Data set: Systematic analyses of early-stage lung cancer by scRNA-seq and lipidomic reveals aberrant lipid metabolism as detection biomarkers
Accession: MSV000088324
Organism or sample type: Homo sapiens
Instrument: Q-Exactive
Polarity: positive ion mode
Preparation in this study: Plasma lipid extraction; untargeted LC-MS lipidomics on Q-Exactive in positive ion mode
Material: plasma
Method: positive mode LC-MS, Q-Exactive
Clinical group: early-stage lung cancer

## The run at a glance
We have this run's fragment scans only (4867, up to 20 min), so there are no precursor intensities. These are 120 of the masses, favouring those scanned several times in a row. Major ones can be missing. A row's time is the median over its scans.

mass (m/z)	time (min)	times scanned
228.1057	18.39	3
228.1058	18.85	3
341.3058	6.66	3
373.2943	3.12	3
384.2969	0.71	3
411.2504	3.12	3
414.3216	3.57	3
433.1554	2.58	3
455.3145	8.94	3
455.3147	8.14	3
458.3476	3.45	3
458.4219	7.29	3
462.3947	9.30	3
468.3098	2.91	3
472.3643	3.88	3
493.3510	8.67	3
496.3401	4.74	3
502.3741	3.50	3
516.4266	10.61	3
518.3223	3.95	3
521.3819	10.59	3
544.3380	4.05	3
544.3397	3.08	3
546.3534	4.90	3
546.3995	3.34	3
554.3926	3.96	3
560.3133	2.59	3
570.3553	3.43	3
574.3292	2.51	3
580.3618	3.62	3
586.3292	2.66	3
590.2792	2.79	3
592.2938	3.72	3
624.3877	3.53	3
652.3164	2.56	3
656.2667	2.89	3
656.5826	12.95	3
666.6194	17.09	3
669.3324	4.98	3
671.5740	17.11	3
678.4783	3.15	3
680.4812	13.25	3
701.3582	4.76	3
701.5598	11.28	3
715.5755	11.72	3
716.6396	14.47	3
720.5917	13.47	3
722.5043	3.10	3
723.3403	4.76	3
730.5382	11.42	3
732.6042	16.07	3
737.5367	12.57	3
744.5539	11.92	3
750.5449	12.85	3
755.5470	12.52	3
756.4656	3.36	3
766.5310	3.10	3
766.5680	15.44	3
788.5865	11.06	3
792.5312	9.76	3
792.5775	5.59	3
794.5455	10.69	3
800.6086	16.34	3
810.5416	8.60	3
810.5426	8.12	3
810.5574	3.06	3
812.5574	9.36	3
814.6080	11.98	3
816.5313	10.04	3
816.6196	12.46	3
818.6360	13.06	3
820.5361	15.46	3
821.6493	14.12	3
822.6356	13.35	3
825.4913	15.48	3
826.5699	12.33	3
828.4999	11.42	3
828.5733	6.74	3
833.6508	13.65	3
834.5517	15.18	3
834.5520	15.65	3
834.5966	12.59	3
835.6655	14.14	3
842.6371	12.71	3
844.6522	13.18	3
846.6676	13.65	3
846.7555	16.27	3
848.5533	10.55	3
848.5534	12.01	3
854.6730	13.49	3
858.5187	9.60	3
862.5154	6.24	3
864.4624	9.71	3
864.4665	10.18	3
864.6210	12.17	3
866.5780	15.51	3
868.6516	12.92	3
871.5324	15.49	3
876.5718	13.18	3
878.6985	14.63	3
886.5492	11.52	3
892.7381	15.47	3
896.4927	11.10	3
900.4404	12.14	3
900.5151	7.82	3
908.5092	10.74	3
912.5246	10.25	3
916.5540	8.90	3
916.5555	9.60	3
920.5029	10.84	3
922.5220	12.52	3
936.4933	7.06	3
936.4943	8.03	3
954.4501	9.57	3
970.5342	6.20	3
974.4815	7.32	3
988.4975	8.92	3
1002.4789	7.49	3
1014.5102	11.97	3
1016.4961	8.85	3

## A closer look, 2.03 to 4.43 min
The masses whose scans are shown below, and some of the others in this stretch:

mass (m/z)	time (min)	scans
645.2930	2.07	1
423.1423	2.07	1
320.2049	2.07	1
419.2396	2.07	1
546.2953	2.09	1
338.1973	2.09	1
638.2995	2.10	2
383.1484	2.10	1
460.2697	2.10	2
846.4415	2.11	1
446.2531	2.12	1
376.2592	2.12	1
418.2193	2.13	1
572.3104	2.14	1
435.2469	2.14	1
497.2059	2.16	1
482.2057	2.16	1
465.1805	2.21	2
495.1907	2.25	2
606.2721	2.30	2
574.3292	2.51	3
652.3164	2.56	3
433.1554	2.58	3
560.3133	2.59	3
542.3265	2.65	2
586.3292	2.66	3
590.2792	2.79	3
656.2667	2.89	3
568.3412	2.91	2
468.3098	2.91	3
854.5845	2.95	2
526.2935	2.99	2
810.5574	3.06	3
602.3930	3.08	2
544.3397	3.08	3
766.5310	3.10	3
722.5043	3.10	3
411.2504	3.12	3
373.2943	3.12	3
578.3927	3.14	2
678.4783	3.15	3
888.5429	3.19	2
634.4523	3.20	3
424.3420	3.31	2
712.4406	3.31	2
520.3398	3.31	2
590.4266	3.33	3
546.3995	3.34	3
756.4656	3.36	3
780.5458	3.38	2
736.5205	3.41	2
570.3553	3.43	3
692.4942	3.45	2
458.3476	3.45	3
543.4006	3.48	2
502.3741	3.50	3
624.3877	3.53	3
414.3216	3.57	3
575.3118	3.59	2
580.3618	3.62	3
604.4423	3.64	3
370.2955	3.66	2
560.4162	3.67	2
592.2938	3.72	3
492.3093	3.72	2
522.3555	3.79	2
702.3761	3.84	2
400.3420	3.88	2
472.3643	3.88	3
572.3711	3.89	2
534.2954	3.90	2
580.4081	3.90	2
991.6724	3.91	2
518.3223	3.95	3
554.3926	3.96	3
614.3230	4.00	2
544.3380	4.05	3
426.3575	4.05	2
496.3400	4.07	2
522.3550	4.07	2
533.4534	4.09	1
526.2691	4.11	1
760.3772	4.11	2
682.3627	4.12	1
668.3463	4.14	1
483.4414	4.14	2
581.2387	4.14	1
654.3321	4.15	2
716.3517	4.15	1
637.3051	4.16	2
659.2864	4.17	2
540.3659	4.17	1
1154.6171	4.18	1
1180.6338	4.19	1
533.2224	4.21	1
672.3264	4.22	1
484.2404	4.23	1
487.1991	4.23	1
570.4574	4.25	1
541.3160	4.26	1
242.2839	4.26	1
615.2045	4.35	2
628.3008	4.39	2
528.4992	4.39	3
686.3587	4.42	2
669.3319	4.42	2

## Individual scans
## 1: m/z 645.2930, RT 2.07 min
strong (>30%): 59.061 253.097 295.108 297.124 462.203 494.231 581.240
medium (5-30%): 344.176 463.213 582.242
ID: Likely formula C35H40N4O8 ([M+H]+, ion C35H41N4O8+).
Peak formulas, by exact mass: m/z 581.240 C33H33N4O6+; m/z 494.231 C27H32N3O6+; m/z 462.203 C26H28N3O5+; m/z 344.176 C22H22N3O+; m/z 297.124 C17H17N2O3+; m/z 295.108 C17H15N2O3+; m/z 253.097 C15H13N2O2+; m/z 59.061 C2H7N2+
Ranked candidates for C35H40N4O8 [M+H]+: C=CC1=C(C)C(=C(OC)c2[nH]c(C(OC)c3[nH]c(C=C4NC(=O)C(C)=C4C=C)c(C)c3CCC(=O)O)c(CCC(=O)O)c2C)NC1=O 19%; other 81%

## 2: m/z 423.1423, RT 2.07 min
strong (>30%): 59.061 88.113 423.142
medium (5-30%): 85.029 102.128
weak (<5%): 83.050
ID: The ion is C22H24NaO7+. Another ion of the same compound would help confirm this. Much of the strong signal is not assigned to this ion.

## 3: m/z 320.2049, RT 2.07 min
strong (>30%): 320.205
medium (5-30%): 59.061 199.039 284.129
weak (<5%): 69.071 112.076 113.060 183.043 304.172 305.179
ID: Low-mass fragments fit 69.071 C5H9+, 59.061 C2H7N2+. Formula: undetermined. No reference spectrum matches.

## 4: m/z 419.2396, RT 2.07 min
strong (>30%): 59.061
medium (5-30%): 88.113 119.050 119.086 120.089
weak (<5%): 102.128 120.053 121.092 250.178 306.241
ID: Low-mass fragments fit 119.086 C9H11+, 88.113 C5H14N+, 59.061 C2H7N2+. Tentative formulas, best first: C19H35N2O8+, score 0.14. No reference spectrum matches.

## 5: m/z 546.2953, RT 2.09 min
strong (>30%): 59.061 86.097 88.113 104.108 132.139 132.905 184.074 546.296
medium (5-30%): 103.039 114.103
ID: Low-mass fragments fit 132.139 C7H18NO+, 104.108 C5H14NO+, 103.039 C4H7O3+, 88.113 C5H14N+, 86.097 C5H12N+, 59.061 C2H7N2+. Formula: undetermined. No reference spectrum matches.

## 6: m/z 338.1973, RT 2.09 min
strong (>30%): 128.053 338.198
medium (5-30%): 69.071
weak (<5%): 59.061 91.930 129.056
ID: Low-mass fragments fit 69.071 C5H9+, 59.061 C2H7N2+. Formula: undetermined. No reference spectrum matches.

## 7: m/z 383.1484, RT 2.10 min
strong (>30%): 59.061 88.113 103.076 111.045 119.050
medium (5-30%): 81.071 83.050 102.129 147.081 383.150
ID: Tentatively Cc1ccc(C(=O)OC2COC3C(OC(=O)c4ccc(C)cc4)COC23)cc1 or a related isomer (C22H22O6, [M+H]+).
Peak formulas, by exact mass: m/z 383.150 C22H23O6+ (precursor); m/z 147.081 C10H11O+; m/z 119.050 C8H7O+; m/z 111.045 C6H7O2+; m/z 103.076 C5H11O2+; m/z 83.050 C5H7O+; m/z 81.071 C6H9+
Ranked candidates for C22H22O6 [M+H]+: Cc1ccc(C(=O)OC2COC3C(OC(=O)c4ccc(C)cc4)COC23)cc1 32%; Cc1ccccc1C(=O)OC1COC2C(OC(=O)c3ccccc3C)COC12 10%; Cc1ccc(C(=O)OCC2OC3OC3(C)C2OC(=O)c2ccc(C)cc2)cc1 4%; other 54%

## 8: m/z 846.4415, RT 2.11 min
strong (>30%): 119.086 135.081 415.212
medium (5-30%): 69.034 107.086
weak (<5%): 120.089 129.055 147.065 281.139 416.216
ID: Low-mass fragments fit 119.086 C9H11+, 107.086 C8H11+. Formula: undetermined. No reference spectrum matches.

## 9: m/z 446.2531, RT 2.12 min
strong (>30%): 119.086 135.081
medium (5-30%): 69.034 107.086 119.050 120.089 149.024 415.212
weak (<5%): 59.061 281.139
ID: Likely formula C25H32O6 ([M+NH4]+, ion C25H36NO6+). This scan alone may not settle the call.
Peak formulas, by exact mass: m/z 415.212 C24H31O6+; m/z 281.139 C15H21O5+; m/z 149.024 C8H5O3+; m/z 135.081 C9H11O+; m/z 119.086 C9H11+; m/z 119.050 C8H7O+; m/z 107.086 C8H11+; m/z 69.034 C4H5O+
Ranked candidates for C25H32O6 [M+NH4]+: Cc1ccc(C2OC(C(O)CO)C3OC(c4ccc(C)c(C)c4)OC(C)C3O2)cc1C 12%; Cc1ccc(C2OC3COC(c4ccc(C(C)C)cc4)OC3C(C(O)CO)O2)cc1C 8%; Cc1ccc(C2OCC3OC(c4ccc(C(C)C)cc4)OC(C(O)CO)C3O2)cc1C 5%; other 75%

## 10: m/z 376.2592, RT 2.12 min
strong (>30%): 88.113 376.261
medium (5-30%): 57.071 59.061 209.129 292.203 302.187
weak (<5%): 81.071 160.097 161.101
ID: Likely formula C21H33N3O3 ([M+H]+, ion C21H34N3O3+). This scan alone may not settle the call.
Peak formulas, by exact mass: m/z 376.261 C21H34N3O3+ (precursor); m/z 302.187 C17H24N3O2+; m/z 292.203 C16H26N3O2+; m/z 209.129 C11H17N2O2+; m/z 160.097 C7H14NO3+; m/z 88.113 C5H14N+; m/z 81.071 C6H9+; m/z 59.061 C2H7N2+; m/z 57.071 C4H9+
Ranked candidates for C21H33N3O3 [M+H]+: CC(C)(C)C(=O)Nc1cc(NC(=O)C(C)(C)C)cc(NC(=O)C(C)(C)C)c1 29%; CC(C)(C)C(=O)c1c(N)c(C(=O)C(C)(C)C)c(N)c(C(=O)C(C)(C)C)c1N 6%; CC(C)(C)C(=O)Nc1cccc(NC(=O)C(C)(C)C)c1NC(=O)C(C)(C)C 4%; CC(C)CC(=O)Nc1cc(NC(=O)C(C)(C)C)cc(NC(=O)C(C)(C)C)c1 3%; other 58%

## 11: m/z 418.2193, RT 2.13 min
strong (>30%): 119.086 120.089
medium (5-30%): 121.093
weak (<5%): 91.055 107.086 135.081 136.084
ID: Low-mass fragments fit 119.086 C9H11+. Tentative formulas, best first: C18H32N3O8+, score 0.10. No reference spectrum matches.

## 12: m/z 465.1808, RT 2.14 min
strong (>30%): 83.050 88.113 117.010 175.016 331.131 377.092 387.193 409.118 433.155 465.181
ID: Ion formula probably C20H35O8P2+. Another ion of the same compound would help confirm this.
Peak formulas, by exact mass: m/z 465.181 C20H35O8P2+ (precursor); m/z 433.155 C19H31O7P2+; m/z 409.118 C16H27O8P2+; m/z 377.092 C15H23O7P2+; m/z 175.016 C6H8O4P+; m/z 83.050 C5H7O+

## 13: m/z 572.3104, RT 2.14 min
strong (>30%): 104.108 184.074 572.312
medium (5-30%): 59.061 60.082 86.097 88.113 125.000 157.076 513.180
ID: Low-mass fragments fit 104.108 C5H14NO+, 88.113 C5H14N+, 86.097 C5H12N+, 60.082 C3H10N+, 59.061 C2H7N2+. Formula: undetermined. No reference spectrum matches.

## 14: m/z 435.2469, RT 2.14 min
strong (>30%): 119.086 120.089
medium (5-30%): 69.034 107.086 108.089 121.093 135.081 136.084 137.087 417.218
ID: Low-mass fragments fit 119.086 C9H11+, 107.086 C8H11+. Formula: undetermined. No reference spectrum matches.

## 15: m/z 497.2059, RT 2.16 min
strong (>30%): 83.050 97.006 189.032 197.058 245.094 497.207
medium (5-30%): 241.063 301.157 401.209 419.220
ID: Probably not a sample metabolite as such: calcium adduct ion, CaC18H39N3O8S+.

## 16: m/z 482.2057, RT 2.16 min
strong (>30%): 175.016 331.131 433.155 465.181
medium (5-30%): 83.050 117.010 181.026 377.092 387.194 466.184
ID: Ion formula probably C20H38NO8P2+.
Peak formulas, by exact mass: m/z 465.181 C20H35O8P2+; m/z 433.155 C19H31O7P2+; m/z 181.026 C5H10O5P+; m/z 175.016 C6H8O4P+; m/z 83.050 C5H7O+

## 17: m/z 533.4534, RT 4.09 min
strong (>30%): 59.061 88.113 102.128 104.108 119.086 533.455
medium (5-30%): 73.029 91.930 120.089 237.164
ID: The ion is C32H62NaO4+. Another ion of the same compound would help confirm this.

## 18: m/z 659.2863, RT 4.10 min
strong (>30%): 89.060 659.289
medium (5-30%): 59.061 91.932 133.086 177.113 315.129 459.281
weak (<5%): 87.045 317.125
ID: Tentatively CC(C)(C)c1ccc(OP2(=O)OCC3(CO2)COP(=O)(Oc2ccc(C(C)(C)C)cc2C(C)(C)C)OC3)c(C(C)(C)C)c1 (C33H50O8P2, [M+Na]+). Another ion of the same compound would help confirm this.
Peak formulas, by exact mass: m/z 659.289 C33H50NaO8P2+ (precursor); m/z 87.045 C4H7O2+

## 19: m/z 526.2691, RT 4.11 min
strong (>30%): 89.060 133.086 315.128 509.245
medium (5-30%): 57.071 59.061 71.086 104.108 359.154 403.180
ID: Mass differences fit NH3 to 509.245. Low-mass fragments fit 104.108 C5H14NO+, 89.060 C4H9O2+, 71.086 C5H11+, 59.061 C2H7N2+, 57.071 C4H9+. Formula: undetermined. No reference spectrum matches.

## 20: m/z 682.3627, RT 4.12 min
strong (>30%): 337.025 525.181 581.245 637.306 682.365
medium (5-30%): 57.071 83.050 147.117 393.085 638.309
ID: Mass differences fit C2H7N to 637.306. Low-mass fragments fit 57.071 C4H9+. Formula: undetermined. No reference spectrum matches.

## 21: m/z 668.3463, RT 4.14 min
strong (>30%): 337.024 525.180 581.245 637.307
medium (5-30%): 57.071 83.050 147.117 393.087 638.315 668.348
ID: Mass differences fit CH5N to 637.307. Low-mass fragments fit 57.071 C4H9+. Tentative formulas, best first: C37H50NO10+, score 0.09. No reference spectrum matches.

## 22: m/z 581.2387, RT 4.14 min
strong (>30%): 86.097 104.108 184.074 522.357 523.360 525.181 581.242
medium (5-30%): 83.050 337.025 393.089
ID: Mass differences fit C4H8 to 525.181. Low-mass fragments fit 104.108 C5H14NO+, 86.097 C5H12N+. Formula: undetermined. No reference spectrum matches.

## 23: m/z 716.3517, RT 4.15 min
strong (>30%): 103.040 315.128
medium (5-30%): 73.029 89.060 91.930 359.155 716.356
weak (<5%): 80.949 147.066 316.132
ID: Low-mass fragments fit 103.040 C4H7O3+, 89.060 C4H9O2+, 73.029 C3H5O2+. Tentative formulas, best first: C34H54NO15+, score 0.17. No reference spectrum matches.

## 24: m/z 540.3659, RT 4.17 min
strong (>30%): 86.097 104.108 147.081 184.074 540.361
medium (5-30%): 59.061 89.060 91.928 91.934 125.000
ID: Tentatively the lipid LPC 18:0;O (C26H54NO8P, [M+H]+).
Peak formulas, by exact mass: m/z 184.074 C5H15NO4P+; m/z 147.081 C10H11O+; m/z 125.000 C2H6O4P+; m/z 104.108 C5H14NO+; m/z 89.060 C4H9O2+; m/z 86.097 C5H12N+

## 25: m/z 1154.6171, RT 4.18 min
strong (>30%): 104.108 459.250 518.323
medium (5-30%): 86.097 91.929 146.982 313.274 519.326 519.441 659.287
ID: Low-mass fragments fit 104.108 C5H14NO+, 86.097 C5H12N+. Formula: undetermined. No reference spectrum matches.

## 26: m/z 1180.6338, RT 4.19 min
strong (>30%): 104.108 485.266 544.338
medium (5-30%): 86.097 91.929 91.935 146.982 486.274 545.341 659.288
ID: Low-mass fragments fit 104.108 C5H14NO+, 86.097 C5H12N+. Formula: undetermined. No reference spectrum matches.

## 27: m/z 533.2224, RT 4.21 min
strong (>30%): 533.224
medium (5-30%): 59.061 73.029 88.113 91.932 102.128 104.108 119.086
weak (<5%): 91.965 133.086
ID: Low-mass fragments fit 104.108 C5H14NO+, 102.128 C6H16N+, 88.113 C5H14N+, 73.029 C3H5O2+, 59.061 C2H7N2+. Formula: undetermined. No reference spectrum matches.

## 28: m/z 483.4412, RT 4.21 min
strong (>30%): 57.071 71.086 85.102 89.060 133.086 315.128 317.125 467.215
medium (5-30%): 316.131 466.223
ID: Ion formula probably C30H59O4+. Class: Fatty Acyls.
Peak formulas, by exact mass: m/z 85.102 C6H13+; m/z 71.086 C5H11+; m/z 57.071 C4H9+
Ranked candidates for C30H58O4 [M+H]+: didodecyl hexanedioate, CCCCCCCCCCCCOC(=O)CCCCC(=O)OCCCCCCCCCCCC 5%; bis(10-methylundecyl) hexanedioate, CC(C)CCCCCCCCCOC(=O)CCCCC(=O)OCCCCCCCCCC(C)C 5%; other 90%

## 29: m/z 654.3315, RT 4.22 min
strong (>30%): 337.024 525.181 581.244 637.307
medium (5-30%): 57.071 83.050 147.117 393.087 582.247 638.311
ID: Elutes with scan 18, and together they fit one molecule, C33H50O8P2, as [M+Na]+ there and [M+NH4]+ here. Tentatively CC(C)(C)c1ccc(OP2(=O)OCC3(CO2)COP(=O)(Oc2ccc(C(C)(C)C)cc2C(C)(C)C)OC3)c(C(C)(C)C)c1 (C33H50O8P2, [M+NH4]+).
Peak formulas, by exact mass: m/z 637.307 C33H51O8P2+; m/z 581.244 C29H43O8P2+; m/z 525.181 C25H35O8P2+; m/z 393.087 C15H23O8P2+; m/z 147.117 C11H15+; m/z 83.050 C5H7O+; m/z 57.071 C4H9+
Ranked candidates for C33H50O8P2 [M+NH4]+: CC(C)(C)c1ccc(OP2(=O)OCC3(CO2)COP(=O)(Oc2ccc(C(C)(C)C)cc2C(C)(C)C)OC3)c(C(C)(C)C)c1 64%; other 36%

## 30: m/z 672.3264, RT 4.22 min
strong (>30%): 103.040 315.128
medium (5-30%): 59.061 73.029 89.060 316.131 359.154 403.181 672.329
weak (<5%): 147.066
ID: Low-mass fragments fit 103.040 C4H7O3+, 89.060 C4H9O2+, 73.029 C3H5O2+, 59.061 C2H7N2+. Formula: undetermined. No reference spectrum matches.

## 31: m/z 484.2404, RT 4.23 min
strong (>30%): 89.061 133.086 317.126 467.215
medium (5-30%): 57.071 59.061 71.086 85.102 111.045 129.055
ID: Mass differences fit NH3 to 467.215. Low-mass fragments fit 89.061 C4H9O2+, 85.102 C6H13+, 71.086 C5H11+, 59.061 C2H7N2+, 57.071 C4H9+. Tentative formulas, best first: C21H34N5O8+, score 0.26. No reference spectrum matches.

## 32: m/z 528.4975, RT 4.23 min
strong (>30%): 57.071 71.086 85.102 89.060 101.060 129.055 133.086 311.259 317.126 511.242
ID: Ion formula probably C32H66NO4+.
Peak formulas, by exact mass: m/z 129.055 C6H9O3+; m/z 101.060 C5H9O2+; m/z 85.102 C6H13+; m/z 71.086 C5H11+; m/z 57.071 C4H9+

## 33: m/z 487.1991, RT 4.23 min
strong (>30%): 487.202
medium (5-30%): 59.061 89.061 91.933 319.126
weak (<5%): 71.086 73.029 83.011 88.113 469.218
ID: Low-mass fragments fit 89.061 C4H9O2+, 88.113 C5H14N+, 73.029 C3H5O2+, 71.086 C5H11+, 59.061 C2H7N2+. Formula: undetermined. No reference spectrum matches.

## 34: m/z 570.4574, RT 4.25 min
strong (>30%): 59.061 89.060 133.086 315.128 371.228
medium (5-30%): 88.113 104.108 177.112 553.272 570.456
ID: Ion formula probably C29H64NO9+.
Peak formulas, by exact mass: m/z 570.456 C29H64NO9+ (precursor); m/z 371.228 C16H35O9+; m/z 177.112 C8H17O4+; m/z 133.086 C6H13O3+; m/z 89.060 C4H9O2+
Ranked candidates for C29H60O9 [M+NH4]+: CCCCCCCCCCCC(C)OCCOCCOCCOCCOCCOCCOCCOCCO 16%; CCCCCCCCCCCCCOCCOCCOCCOCCOCCOCCOCCOCCO 16%; other 68%

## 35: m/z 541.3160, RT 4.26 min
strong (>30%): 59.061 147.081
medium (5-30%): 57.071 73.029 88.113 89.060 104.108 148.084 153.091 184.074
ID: Low-mass fragments fit 104.108 C5H14NO+, 89.060 C4H9O2+, 88.113 C5H14N+, 73.029 C3H5O2+, 59.061 C2H7N2+, 57.071 C4H9+. Formula: undetermined. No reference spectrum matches.

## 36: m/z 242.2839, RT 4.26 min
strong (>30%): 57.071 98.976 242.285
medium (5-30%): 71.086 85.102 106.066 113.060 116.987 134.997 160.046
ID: The ion is C16H36N+.

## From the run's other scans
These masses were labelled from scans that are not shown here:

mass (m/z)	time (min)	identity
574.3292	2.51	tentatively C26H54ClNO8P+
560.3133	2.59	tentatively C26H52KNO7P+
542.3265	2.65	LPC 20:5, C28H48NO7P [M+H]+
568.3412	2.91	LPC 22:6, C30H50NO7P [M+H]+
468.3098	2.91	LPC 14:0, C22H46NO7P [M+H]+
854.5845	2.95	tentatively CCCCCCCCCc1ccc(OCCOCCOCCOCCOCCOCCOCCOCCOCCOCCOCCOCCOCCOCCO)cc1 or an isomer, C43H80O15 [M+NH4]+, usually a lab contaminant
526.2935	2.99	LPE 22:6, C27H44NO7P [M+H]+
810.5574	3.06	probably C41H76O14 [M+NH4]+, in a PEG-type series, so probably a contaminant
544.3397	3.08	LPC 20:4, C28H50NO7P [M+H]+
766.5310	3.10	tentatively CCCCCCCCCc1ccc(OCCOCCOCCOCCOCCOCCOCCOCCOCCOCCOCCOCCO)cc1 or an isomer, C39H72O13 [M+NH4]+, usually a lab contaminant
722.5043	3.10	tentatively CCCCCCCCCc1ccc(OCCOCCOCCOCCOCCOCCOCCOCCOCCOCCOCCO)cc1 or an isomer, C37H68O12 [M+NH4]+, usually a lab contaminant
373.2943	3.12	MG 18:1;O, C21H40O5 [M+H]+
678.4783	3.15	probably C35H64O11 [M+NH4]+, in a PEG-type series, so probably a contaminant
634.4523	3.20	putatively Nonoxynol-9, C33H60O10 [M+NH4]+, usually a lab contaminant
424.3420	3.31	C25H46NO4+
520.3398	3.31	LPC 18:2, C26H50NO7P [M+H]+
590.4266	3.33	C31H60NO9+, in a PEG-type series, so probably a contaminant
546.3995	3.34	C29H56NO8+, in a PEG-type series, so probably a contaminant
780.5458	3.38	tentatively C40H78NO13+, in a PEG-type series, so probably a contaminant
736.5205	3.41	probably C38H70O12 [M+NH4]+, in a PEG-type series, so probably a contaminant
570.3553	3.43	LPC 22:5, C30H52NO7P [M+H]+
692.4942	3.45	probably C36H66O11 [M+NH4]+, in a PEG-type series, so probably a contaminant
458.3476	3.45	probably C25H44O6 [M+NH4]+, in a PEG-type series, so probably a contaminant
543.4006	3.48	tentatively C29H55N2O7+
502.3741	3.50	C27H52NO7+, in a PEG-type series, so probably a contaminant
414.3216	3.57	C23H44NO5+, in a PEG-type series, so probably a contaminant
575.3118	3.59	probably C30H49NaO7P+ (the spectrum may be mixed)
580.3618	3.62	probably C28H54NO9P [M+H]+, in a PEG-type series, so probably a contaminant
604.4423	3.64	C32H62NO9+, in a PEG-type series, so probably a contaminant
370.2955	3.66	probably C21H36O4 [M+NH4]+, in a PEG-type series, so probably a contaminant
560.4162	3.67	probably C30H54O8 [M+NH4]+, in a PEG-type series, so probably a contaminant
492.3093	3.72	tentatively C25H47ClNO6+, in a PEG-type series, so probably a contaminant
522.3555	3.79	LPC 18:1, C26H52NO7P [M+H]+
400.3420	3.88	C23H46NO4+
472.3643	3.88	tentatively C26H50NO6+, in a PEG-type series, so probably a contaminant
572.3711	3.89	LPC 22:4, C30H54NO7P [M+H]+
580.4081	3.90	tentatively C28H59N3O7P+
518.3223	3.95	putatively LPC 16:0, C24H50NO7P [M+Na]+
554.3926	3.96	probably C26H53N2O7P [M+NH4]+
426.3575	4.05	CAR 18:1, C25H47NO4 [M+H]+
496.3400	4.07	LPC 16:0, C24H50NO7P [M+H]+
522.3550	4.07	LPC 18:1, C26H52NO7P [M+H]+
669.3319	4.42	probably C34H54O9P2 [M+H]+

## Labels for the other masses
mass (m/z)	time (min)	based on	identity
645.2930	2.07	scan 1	probably C35H40N4O8 [M+H]+
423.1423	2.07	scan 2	probably C22H24NaO7+ (the spectrum may be mixed)
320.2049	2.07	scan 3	unassigned
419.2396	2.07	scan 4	unassigned
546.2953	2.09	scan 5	unassigned
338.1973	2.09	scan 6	unassigned
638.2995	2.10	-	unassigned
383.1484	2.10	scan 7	tentatively Cc1ccc(C(=O)OC2COC3C(OC(=O)c4ccc(C)cc4)COC23)cc1 or an isomer, C22H22O6 [M+H]+
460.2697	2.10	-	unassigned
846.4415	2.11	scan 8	unassigned
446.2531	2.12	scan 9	probably C25H32O6 [M+NH4]+
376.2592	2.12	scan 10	probably C21H33N3O3 [M+H]+
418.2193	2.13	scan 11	unassigned
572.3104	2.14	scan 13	unassigned
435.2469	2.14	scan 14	unassigned
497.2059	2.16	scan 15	probably a calcium adduct ion
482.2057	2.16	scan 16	tentatively C20H38NO8P2+
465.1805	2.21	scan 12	tentatively C20H35O8P2+
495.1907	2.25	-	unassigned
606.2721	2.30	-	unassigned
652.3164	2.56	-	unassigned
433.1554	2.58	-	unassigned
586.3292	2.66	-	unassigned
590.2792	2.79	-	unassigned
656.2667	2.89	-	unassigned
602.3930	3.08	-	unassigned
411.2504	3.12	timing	probably [M+K]+ of the molecule that gives 373.2943 (MG 18:1;O)
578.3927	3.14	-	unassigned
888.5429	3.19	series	probably a PEG-type polymer or detergent, one of a series 44.026 Da apart in neutral mass
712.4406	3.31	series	probably a PEG-type polymer or detergent, one of a series 44.026 Da apart in neutral mass
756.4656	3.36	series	probably a PEG-type polymer or detergent, one of a series 44.026 Da apart in neutral mass
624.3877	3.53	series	probably a PEG-type polymer or detergent, one of a series 44.026 Da apart in neutral mass
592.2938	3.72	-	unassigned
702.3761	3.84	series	probably a PEG-type polymer or detergent, one of a series 44.026 Da apart in neutral mass
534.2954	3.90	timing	probably [M+K]+ of the molecule that gives 518.3223 (putatively LPC 16:0)
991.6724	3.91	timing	probably [2M+H]+ of the molecule that gives 518.3223 (putatively LPC 16:0)
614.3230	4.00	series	probably a PEG-type polymer or detergent, one of a series 44.026 Da apart in neutral mass
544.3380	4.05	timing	probably [M+Na]+ of the molecule that gives 522.3550 (LPC 18:1)
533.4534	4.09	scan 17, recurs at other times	probably C32H62NaO4+ (perhaps background, or a peak's tail)
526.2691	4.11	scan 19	unassigned
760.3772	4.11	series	probably a PEG-type polymer or detergent, one of a series 44.026 Da apart in neutral mass
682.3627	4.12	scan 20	unassigned
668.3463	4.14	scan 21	unassigned
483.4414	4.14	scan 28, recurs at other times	tentatively C30H59O4+ (perhaps background, or a peak's tail)
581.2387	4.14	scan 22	unassigned
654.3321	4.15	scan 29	tentatively CC(C)(C)c1ccc(OP2(=O)OCC3(CO2)COP(=O)(Oc2ccc(C(C)(C)C)cc2C(C)(C)C)OC3)c(C(C)(C)C)c1, C33H50O8P2 [M+NH4]+, usually a lab contaminant
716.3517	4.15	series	probably a PEG-type polymer or detergent, one of a series 44.026 Da apart in neutral mass
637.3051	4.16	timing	probably [M+H]+ of the molecule that gives 654.3321 (C33H50O8P2), usually a lab contaminant
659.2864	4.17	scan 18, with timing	probably [M+Na]+ of the molecule that gives 654.3321 (C33H50O8P2), usually a lab contaminant
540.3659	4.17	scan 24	tentatively LPC 18:0;O, C26H54NO8P [M+H]+
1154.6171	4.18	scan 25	unassigned
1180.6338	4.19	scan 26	unassigned
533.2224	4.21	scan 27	unassigned
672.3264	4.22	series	probably a PEG-type polymer or detergent, one of a series 44.026 Da apart in neutral mass
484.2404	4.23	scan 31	unassigned
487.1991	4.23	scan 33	unassigned
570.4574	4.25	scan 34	tentatively C29H64NO9+
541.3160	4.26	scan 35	unassigned
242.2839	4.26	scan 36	probably C16H36N+
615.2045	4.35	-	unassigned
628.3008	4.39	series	probably a PEG-type polymer or detergent, one of a series 44.026 Da apart in neutral mass
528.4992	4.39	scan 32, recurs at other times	tentatively C32H66NO4+ (perhaps background, or a peak's tail)
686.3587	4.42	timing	probably [M+NH4]+ of the molecule that gives 669.3319 (C34H54O9P2)

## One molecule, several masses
- At 3.12 min, 2 masses probably come from one molecule, MG 18:1;O (C21H40O5): 373.2943 [M+H]+ and 411.2504 [M+K]+.
- At 3.95 min, 3 masses probably come from one molecule, putatively LPC 16:0 (C24H50NO7P): 518.3223 [M+Na]+, 534.2954 [M+K]+ and 991.6724 [2M+H]+.
- At 4.07 min, 2 masses probably come from one molecule, LPC 18:1 (C26H52NO7P): 522.3550 [M+H]+ and 544.3380 [M+Na]+.
- At 4.15 min, 3 masses probably come from one molecule, tentatively CC(C)(C)c1ccc(OP2(=O)OCC3(CO2)COP(=O)(Oc2ccc(C(C)(C)C)cc2C(C)(C)C)OC3)c(C(C)(C)C)c1 (C33H50O8P2), usually a lab contaminant: 654.3321 [M+NH4]+, 637.3051 [M+H]+ and 659.2864 [M+Na]+.
- At 4.42 min, 2 masses probably come from one molecule, C34H54O9P2: 669.3319 [M+H]+ and 686.3587 [M+NH4]+.